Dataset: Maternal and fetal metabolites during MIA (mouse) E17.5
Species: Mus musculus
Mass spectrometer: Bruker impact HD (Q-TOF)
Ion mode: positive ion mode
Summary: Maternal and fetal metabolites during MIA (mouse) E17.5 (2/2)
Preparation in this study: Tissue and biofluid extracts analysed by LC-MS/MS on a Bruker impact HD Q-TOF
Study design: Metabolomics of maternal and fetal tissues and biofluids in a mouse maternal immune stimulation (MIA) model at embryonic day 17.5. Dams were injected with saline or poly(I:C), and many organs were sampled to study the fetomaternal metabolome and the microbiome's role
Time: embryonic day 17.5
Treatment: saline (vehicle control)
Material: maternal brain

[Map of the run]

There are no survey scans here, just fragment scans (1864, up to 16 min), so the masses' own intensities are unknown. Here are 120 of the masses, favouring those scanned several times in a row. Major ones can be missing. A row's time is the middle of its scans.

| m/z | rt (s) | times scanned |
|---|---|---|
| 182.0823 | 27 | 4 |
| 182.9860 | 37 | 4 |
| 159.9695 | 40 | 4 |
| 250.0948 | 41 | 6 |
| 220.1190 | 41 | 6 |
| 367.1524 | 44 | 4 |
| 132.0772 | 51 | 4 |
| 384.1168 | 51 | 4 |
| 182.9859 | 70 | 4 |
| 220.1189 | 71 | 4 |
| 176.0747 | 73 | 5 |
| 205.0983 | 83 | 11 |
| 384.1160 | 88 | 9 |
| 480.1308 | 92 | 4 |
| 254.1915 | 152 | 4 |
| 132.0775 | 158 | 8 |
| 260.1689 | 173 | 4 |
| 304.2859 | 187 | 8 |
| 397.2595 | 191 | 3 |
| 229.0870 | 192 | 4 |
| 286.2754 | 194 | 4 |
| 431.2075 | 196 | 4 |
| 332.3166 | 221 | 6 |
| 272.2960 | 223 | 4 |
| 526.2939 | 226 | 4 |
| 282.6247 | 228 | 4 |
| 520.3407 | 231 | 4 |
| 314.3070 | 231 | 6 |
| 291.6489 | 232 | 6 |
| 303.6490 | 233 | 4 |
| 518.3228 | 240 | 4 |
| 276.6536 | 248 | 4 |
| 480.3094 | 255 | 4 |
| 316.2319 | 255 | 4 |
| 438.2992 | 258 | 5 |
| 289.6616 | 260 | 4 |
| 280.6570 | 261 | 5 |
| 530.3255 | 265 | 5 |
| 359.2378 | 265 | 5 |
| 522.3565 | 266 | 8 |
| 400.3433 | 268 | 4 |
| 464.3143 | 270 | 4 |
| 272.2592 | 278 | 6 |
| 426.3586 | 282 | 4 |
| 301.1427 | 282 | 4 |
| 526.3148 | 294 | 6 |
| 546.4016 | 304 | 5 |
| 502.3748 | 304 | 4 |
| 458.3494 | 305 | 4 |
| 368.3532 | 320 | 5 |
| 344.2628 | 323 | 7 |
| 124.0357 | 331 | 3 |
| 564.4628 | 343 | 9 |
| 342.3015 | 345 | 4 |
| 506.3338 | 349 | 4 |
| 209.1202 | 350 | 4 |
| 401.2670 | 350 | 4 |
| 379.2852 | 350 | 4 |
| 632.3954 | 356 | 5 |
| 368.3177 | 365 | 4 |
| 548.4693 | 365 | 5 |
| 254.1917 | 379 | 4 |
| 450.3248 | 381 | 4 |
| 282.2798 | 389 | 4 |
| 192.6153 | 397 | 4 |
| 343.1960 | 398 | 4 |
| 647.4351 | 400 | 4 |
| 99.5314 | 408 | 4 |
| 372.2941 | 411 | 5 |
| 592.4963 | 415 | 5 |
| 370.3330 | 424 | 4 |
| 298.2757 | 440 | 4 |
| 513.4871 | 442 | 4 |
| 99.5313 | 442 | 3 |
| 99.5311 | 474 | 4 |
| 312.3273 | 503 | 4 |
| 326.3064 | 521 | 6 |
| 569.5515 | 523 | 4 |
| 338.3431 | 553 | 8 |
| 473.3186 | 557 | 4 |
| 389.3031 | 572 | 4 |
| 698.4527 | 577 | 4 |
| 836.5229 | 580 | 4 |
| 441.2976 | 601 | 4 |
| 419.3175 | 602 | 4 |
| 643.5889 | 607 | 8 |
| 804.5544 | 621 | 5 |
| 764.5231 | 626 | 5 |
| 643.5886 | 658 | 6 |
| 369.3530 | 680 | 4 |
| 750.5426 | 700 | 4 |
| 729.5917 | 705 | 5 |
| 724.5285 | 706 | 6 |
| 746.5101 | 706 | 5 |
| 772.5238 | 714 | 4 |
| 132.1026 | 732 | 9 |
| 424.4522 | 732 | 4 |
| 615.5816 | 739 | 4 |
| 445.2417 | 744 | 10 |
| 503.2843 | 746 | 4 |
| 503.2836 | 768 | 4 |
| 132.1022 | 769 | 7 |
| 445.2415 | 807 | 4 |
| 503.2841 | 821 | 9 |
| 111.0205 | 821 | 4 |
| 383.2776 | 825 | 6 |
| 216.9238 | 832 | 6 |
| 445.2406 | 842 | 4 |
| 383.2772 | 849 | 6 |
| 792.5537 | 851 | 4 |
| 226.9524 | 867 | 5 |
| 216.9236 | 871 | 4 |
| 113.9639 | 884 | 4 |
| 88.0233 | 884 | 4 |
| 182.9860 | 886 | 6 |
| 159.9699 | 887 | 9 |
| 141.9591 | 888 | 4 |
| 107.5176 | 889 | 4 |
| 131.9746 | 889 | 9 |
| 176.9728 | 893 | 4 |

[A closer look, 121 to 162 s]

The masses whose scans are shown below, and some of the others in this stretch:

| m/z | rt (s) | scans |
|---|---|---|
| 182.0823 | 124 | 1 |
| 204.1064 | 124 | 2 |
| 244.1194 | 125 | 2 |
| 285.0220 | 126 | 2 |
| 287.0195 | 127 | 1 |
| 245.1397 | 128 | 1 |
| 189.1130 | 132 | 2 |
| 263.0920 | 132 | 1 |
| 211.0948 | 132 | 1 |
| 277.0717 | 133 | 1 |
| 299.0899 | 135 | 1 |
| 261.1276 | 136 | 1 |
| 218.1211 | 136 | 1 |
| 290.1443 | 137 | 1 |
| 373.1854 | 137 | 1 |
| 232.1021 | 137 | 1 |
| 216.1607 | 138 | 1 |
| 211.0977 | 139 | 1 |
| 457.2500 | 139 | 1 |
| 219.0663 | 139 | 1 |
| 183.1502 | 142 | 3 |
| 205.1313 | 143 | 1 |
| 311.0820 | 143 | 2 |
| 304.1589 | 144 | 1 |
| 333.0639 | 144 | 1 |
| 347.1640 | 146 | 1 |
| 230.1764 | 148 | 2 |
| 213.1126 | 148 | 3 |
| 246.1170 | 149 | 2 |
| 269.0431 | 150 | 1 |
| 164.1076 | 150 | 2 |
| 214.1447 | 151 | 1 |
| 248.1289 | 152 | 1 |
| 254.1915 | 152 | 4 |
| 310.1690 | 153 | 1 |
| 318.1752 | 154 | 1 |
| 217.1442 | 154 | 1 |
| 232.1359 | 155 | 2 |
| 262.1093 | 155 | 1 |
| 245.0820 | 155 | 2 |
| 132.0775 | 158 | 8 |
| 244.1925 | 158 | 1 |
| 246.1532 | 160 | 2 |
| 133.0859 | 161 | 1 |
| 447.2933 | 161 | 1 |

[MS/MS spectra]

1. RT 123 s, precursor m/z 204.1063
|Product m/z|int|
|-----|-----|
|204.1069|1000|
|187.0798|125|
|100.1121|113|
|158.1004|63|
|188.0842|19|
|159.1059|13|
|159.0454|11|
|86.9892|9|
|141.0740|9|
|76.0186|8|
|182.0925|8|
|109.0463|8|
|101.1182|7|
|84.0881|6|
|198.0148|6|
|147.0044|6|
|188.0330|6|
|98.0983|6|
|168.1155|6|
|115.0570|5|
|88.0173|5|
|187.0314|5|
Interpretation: Ion C9H18NO2S+, likely [M+H]+ of C9H17NO2S; structure open. Confidence 0.97. Class: Carboxylic acids and derivatives.
Assigned peaks: m/z 86.9892 C3H3OS+ (C6H15NO lost); m/z 100.1121 C6H14N+ (C3H4O2S lost); m/z 115.0570 C6H11S+ (C3H7NO2 lost); m/z 141.0740 C8H13S+ (CH5NO2 lost); m/z 158.1004 C8H16NS+ (CH2O2 lost); m/z 187.0798 C9H15O2S+ (NH3 lost); m/z 204.1069 C9H18NO2S+ (precursor)
Chance of each structure for C9H17NO2S [M+H]+: 2-pentyl-1,3-thiazolidine-4-carboxylic acid, CCCCCC1NC(C(=O)O)CS1 (0.25); 2-pentan-2-yl-1,3-thiazolidine-4-carboxylic acid, CCCC(C)C1NC(C(=O)O)CS1 (0.10); CC(C)CCC1NC(C(=O)O)CS1 (in silico) (0.06); not listed (0.59)

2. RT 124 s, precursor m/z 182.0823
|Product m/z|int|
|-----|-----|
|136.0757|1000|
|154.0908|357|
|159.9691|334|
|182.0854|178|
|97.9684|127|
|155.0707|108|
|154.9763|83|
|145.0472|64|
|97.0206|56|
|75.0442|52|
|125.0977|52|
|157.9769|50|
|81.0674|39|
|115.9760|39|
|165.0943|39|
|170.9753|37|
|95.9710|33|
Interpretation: Ion C9H12NO3+, likely [M+H]+ of C9H11NO3; structure open. Confidence 0.82.
Assigned peaks: m/z 75.0442 C3H7O2+ (C6H5NO lost); m/z 136.0757 C8H10NO+ (CH2O2 lost); m/z 155.0707 C8H11O3+ (HCN lost)
Chance of each structure for C9H11NO3 [M+H]+: 3-Hydroxyphenylalanine, NC(Cc1cccc(O)c1)C(=O)O (0.13); not listed (0.87)

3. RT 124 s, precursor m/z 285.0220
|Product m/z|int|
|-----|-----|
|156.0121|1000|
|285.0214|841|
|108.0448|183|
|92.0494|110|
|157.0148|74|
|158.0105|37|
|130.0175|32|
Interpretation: Tentatively Sulfachloropyridazine, Nc1ccc(S(=O)(=O)Nc2ccc(Cl)nn2)cc1 (C10H9ClN4O2S, [M+H]+). Confidence 0.59.
Assigned peaks: m/z 92.0494 C6H6N+ (C4H4ClN3O2S lost); m/z 108.0448 C6H6NO+ (C4H4ClN3OS lost); m/z 156.0121 C6H6NO2S+ (C4H4ClN3 lost); m/z 285.0214 C10H10ClN4O2S+ (precursor)
Chance of each structure for C10H9ClN4O2S [M+H]+: Sulfachloropyridazine, Nc1ccc(S(=O)(=O)Nc2ccc(Cl)nn2)cc1 (0.59); Sulfaclozine, Nc1ccc(S(=O)(=O)Nc2cncc(Cl)n2)cc1 (0.04); not listed (0.37)

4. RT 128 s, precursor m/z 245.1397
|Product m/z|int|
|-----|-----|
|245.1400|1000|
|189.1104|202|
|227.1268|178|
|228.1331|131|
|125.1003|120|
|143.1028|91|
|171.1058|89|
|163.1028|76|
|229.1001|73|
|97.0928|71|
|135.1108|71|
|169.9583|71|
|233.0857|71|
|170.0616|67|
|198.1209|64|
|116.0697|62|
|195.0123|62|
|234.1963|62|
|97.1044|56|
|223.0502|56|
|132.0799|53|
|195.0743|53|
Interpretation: Best ion formula, uncertain: C12H21O5+. A better scan would help confirm this.

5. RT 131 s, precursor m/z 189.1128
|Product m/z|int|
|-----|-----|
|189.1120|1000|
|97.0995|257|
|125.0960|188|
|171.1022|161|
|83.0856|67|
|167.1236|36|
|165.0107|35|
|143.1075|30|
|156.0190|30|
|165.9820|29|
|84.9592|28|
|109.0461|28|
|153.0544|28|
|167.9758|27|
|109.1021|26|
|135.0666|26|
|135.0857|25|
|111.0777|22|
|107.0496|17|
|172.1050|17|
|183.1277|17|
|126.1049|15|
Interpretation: Best ion formula, uncertain: C9H17O4+. The call may need more than this one scan.

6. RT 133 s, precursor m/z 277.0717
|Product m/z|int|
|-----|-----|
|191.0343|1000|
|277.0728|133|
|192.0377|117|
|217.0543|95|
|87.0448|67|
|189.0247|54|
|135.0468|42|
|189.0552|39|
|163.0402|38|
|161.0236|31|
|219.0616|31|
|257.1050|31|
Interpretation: Ion C14H13O6+, likely [M+H]+ of C14H12O6; structure open. Confidence 0.70.
Assigned peaks: m/z 87.0448 C4H7O2+ (C10H6O4 lost); m/z 191.0343 C10H7O4+ (C4H6O2 lost); m/z 277.0728 C14H13O6+ (precursor)

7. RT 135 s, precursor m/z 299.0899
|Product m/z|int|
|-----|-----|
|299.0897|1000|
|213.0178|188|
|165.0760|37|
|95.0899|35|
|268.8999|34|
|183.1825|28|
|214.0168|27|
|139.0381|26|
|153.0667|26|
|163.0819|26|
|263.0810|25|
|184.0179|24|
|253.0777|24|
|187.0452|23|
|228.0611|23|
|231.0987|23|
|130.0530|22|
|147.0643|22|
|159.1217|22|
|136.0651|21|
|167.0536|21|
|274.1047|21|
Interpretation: Best ion formula, uncertain: C15H16NaO5+.

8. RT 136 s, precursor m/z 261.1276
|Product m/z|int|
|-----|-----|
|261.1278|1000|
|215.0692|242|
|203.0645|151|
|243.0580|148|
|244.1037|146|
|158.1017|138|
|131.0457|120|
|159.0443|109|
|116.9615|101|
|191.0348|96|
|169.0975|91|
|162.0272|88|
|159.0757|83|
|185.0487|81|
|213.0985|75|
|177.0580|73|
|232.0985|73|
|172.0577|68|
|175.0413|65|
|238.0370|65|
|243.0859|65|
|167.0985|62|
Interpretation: Best ion formula, uncertain: C11H21N2O3S+. A better scan would help confirm this.

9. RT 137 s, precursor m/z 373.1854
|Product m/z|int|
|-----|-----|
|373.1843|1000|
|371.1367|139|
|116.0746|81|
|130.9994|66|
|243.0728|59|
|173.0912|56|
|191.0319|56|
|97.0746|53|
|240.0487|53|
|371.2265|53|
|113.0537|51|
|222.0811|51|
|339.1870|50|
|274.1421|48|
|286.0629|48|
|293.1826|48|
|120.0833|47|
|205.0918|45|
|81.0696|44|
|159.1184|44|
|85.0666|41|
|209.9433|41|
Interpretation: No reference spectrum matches. Formula: undetermined. Low-mass fragments fit 81.0696 C6H9+.

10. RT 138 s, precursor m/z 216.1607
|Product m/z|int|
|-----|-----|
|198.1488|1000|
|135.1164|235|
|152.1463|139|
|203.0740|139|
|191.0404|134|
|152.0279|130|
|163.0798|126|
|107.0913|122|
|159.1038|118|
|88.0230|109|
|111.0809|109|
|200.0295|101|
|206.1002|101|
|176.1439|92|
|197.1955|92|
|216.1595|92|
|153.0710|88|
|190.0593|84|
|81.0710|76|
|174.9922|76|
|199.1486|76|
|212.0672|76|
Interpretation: Composition C11H22NO3+; not identified further. Confidence 0.97.
Assigned peaks: m/z 111.0809 C7H11O+ (C4H11NO2 lost); m/z 135.1164 C10H15+; m/z 198.1488 C11H20NO2+ (H2O lost); m/z 216.1595 C11H22NO3+ (precursor)

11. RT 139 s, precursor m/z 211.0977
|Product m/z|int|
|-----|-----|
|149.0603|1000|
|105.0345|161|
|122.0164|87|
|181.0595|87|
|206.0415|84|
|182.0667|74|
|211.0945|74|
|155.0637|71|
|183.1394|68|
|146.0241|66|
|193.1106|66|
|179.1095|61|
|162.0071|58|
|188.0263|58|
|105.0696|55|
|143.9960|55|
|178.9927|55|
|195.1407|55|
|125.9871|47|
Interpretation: Ion C11H15O4+, likely [M+H]+ of C11H14O4; structure open. Confidence 0.75.
Assigned peaks: m/z 105.0345 C7H5O+ (C4H10O3 lost); m/z 105.0696 C8H9+ (C3H6O4 lost); m/z 149.0603 C9H9O2+ (C2H6O2 lost); m/z 211.0945 C11H15O4+ (precursor)
Chance of each structure for C11H14O4 [M+H]+: 2-(2-Hydroxyethoxy)ethyl benzoate, O=C(OCCOCCO)c1ccccc1 (0.39); not listed (0.61)

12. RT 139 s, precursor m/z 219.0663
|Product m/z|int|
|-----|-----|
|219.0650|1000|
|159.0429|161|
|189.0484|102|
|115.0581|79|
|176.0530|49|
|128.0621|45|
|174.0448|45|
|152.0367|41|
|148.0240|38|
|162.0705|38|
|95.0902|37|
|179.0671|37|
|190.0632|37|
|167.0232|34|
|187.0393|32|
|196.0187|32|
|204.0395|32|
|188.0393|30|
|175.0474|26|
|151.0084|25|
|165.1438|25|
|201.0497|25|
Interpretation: Best ion formula, uncertain: C12H11O4+.

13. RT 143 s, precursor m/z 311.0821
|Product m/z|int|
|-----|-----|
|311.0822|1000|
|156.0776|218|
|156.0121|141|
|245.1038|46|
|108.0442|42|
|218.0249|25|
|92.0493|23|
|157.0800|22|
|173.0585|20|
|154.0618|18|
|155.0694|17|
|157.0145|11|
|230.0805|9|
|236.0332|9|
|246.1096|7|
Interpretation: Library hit: Sulfadimethoxine; C12H14N4O4S; [M+H]+; N(c1cc(OC)nc(OC)n1)S(=O)(=O)c1ccc(N)cc1. Alternative with the same formula: Sulfadoxine (COc1ncnc(NS(=O)(=O)c2ccc(N)cc2)c1OC).
Assigned peaks: m/z 92.0493 C6H6N+; m/z 108.0442 C6H6NO+; m/z 154.0618 C6H8N3O2+ (C6H7NO2S lost); m/z 156.0121 C6H6NO2S+ (C6H9N3O2 lost); m/z 156.0776 C6H10N3O2+ (C6H5NO2S lost); m/z 245.1038 C12H13N4O2+ (H2O2S lost); m/z 311.0822 C12H15N4O4S+ (precursor)

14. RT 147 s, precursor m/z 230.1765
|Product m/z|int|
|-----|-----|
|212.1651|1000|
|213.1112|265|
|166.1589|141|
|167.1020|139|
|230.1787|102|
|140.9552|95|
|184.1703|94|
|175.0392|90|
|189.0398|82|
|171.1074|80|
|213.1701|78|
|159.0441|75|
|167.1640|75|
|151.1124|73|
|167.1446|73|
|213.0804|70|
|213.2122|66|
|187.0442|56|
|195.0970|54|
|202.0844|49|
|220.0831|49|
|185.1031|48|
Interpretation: Composition C12H24NO3+; not identified further. Confidence 0.99.
Assigned peaks: m/z 151.1124 C10H15O+; m/z 166.1589 C11H20N+ (CH2O2 + H2O lost); m/z 184.1703 C11H22NO+ (CH2O2 lost); m/z 212.1651 C12H22NO2+ (H2O lost)

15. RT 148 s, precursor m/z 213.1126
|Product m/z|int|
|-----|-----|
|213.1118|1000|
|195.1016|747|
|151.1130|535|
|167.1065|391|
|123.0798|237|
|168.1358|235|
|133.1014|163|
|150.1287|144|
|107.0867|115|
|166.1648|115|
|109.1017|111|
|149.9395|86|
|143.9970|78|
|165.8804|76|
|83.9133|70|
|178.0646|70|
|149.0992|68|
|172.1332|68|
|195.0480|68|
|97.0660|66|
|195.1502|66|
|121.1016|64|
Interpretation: Composition C11H17O4+; not identified further. Confidence 0.99.
Assigned peaks: m/z 109.1017 C8H13+ (C3H4O4 lost); m/z 121.1016 C9H13+ (C2H4O4 lost); m/z 123.0798 C8H11O+ (C3H6O3 lost); m/z 133.1014 C10H13+ (CH4O4 lost); m/z 151.1130 C10H15O+ (CH2O3 lost); m/z 167.1065 C10H15O2+ (CH2O2 lost); m/z 195.1016 C11H15O3+ (H2O lost); m/z 213.1118 C11H17O4+ (precursor)
Chance of each structure for C11H16O4 [M+H]+: CC12CC(O)C(O)C(C)(C)C1=CC(=O)O2 (in silico) (0.05); Felinone A, CC1CC2=C(CO1)C(=O)C(C)(O)C(O)C2 (0.05); not listed (0.90)

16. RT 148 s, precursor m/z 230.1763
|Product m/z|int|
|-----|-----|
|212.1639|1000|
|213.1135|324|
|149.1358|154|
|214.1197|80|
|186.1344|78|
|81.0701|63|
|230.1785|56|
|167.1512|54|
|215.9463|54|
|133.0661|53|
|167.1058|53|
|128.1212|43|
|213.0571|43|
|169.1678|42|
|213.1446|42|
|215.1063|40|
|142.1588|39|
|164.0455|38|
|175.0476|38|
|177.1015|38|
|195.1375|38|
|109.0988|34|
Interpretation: Composition C12H24NO3+; not identified further. Confidence 0.98.
Assigned peaks: m/z 81.0701 C6H9+ (C6H15NO3 lost); m/z 212.1639 C12H22NO2+ (H2O lost)

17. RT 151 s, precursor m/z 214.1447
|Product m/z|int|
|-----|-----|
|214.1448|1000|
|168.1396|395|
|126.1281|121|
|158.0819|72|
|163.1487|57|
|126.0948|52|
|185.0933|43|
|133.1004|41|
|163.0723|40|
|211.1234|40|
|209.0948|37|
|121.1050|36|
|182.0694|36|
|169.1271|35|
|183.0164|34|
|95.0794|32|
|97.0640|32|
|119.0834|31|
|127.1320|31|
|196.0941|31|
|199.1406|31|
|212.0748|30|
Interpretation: Best ion formula, uncertain: C11H20NO3+.

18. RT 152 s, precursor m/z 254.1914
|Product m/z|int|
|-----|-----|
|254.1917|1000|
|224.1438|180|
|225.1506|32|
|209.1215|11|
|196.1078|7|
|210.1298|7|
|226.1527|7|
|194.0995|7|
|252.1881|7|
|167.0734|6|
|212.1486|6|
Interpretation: Composition C18H24N+; not identified further. Confidence 1.00.
Assigned peaks: m/z 224.1438 C16H18N+ (C2H6 lost); m/z 225.1506 C16H19N+•

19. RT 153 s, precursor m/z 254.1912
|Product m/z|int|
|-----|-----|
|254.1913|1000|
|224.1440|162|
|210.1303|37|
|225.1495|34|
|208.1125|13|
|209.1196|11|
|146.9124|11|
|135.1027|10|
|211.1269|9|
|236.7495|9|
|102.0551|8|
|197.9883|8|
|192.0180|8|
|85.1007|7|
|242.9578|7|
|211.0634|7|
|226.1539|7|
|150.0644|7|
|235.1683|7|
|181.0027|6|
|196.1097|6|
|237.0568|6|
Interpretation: Best ion formula, uncertain: C18H24N+. A better scan would help confirm this. Confidence 0.71.
Assigned peaks: m/z 85.1007 C6H13+ (C12H11N lost); m/z 224.1440 C16H18N+ (C2H6 lost); m/z 254.1913 C18H24N+ (precursor)

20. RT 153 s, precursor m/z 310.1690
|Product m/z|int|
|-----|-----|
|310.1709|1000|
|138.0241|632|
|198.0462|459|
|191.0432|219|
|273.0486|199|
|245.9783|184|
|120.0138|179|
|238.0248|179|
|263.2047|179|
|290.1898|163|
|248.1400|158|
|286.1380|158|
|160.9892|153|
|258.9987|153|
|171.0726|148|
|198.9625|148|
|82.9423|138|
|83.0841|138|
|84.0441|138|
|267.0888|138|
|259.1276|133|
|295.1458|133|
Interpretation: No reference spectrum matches. Formula: undetermined. Low-mass fragments fit 84.0441 C4H6NO+. Possible markers: 84.0441 (glutamate or glutamine fragment).

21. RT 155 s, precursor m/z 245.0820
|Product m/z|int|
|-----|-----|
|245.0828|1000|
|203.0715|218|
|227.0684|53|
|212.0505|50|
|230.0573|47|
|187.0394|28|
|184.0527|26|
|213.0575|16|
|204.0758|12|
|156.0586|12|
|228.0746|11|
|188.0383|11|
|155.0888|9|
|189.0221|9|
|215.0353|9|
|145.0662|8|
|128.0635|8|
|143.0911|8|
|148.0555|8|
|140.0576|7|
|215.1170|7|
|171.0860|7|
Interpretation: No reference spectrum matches. Candidate ion formulas, none certain: C14H13O4+ 0.95. Top candidate: [M+H]+ of C14H12O4. Under C14H13O4+: fragment formulas: 203.0715 C12H11O3+, 187.0394 C11H7O3+. Losses from the precursor: C2H2O to 203.0715.

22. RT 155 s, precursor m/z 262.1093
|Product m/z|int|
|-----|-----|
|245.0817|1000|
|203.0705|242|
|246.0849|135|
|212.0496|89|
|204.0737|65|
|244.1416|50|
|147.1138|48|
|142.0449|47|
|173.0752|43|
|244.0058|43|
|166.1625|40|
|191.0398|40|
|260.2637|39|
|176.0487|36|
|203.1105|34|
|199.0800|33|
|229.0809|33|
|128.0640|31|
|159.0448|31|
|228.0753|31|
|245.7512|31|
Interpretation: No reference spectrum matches. Candidate ion formulas, none certain: C14H16NO4+ 0.23. Losses from the precursor: NH3 to 245.0817.

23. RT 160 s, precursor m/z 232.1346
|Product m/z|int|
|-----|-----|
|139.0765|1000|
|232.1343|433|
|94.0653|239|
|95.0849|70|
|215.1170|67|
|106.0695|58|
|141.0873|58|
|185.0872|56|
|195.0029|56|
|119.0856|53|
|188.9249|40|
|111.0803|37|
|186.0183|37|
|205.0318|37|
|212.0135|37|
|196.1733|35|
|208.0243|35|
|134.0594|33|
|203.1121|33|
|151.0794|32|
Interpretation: Ion C14H18NO2+, likely [M+H]+ of C14H17NO2; structure open. A better scan would help confirm this. Confidence 0.79.
Assigned peaks: m/z 94.0653 C6H8N+ (C8H10O2 lost); m/z 95.0849 C7H11+ (C7H7NO2 lost); m/z 119.0856 C9H11+ (C5H7NO2 lost); m/z 139.0765 C8H11O2+ (C6H7N lost); m/z 232.1343 C14H18NO2+ (precursor)
Chance of each structure for C14H17NO2 [M+H]+: 3,6-dimethyl-N-phenyl-3,4-dihydro-2H-pyran-5-carboxamide, CC1=C(C(=O)Nc2ccccc2)CC(C)CO1 (0.07); 6-ethyl-N-phenyl-3,4-dihydro-2H-pyran-5-carboxamide, CCC1=C(C(=O)Nc2ccccc2)CCCO1 (0.03); not listed (0.90)

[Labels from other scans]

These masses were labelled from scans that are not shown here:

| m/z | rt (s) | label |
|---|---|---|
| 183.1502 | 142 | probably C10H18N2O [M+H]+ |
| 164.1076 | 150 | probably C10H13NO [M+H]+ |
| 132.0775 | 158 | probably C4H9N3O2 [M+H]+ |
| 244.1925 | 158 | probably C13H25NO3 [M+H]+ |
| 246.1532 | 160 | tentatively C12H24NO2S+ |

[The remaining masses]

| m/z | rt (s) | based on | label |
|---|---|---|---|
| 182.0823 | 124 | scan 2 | probably C9H11NO3 [M+H]+ |
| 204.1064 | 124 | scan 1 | probably C9H17NO2S [M+H]+ |
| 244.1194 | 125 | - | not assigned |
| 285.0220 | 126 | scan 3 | tentatively Sulfachloropyridazine, C10H9ClN4O2S [M+H]+, often an added standard |
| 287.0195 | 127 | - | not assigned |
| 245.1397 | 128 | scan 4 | tentatively C12H21O5+ |
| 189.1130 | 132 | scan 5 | tentatively C9H17O4+ |
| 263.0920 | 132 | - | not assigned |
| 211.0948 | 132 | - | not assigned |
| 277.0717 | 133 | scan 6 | probably C14H12O6 [M+H]+ |
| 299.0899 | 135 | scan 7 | tentatively C15H16NaO5+ |
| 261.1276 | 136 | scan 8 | tentatively C11H21N2O3S+ |
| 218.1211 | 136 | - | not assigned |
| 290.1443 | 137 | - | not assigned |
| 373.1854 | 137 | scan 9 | not assigned |
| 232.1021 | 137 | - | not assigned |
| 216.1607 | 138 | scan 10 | C11H22NO3+ |
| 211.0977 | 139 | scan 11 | probably C11H14O4 [M+H]+ |
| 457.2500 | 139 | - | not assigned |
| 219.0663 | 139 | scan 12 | tentatively C12H11O4+ |
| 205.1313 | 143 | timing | probably [M+Na]+ of the molecule that gives 183.1502 (C10H18N2O) |
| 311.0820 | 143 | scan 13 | putatively Sulfadimethoxine or an isomer, C12H14N4O4S [M+H]+, often an added standard |
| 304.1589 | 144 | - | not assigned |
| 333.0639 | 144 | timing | probably [M+Na]+ of the molecule that gives 311.0820 (putatively Sulfadimethoxine or an isomer), often an added standard |
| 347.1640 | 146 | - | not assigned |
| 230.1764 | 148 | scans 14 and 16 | C12H24NO3+ |
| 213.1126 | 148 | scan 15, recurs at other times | C11H17O4+ (perhaps background, or a peak's tail) |
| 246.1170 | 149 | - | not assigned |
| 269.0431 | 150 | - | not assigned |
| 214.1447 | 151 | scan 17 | tentatively C11H20NO3+ |
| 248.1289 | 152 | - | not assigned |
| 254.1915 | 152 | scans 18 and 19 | C18H24N+ |
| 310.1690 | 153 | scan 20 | not assigned |
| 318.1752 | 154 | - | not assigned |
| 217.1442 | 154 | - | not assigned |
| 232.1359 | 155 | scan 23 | probably C14H17NO2 [M+H]+ |
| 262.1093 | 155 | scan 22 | not assigned |
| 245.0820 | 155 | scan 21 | not assigned |
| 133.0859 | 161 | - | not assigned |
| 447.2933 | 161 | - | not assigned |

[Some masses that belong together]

- At 142 s, 2 masses probably come from one molecule, C10H18N2O: 183.1502 [M+H]+ and 205.1313 [M+Na]+.
- At 143 s, 2 masses probably come from one molecule, putatively Sulfadimethoxine or an isomer (C12H14N4O4S), often an added standard: 311.0820 [M+H]+ and 333.0639 [M+Na]+.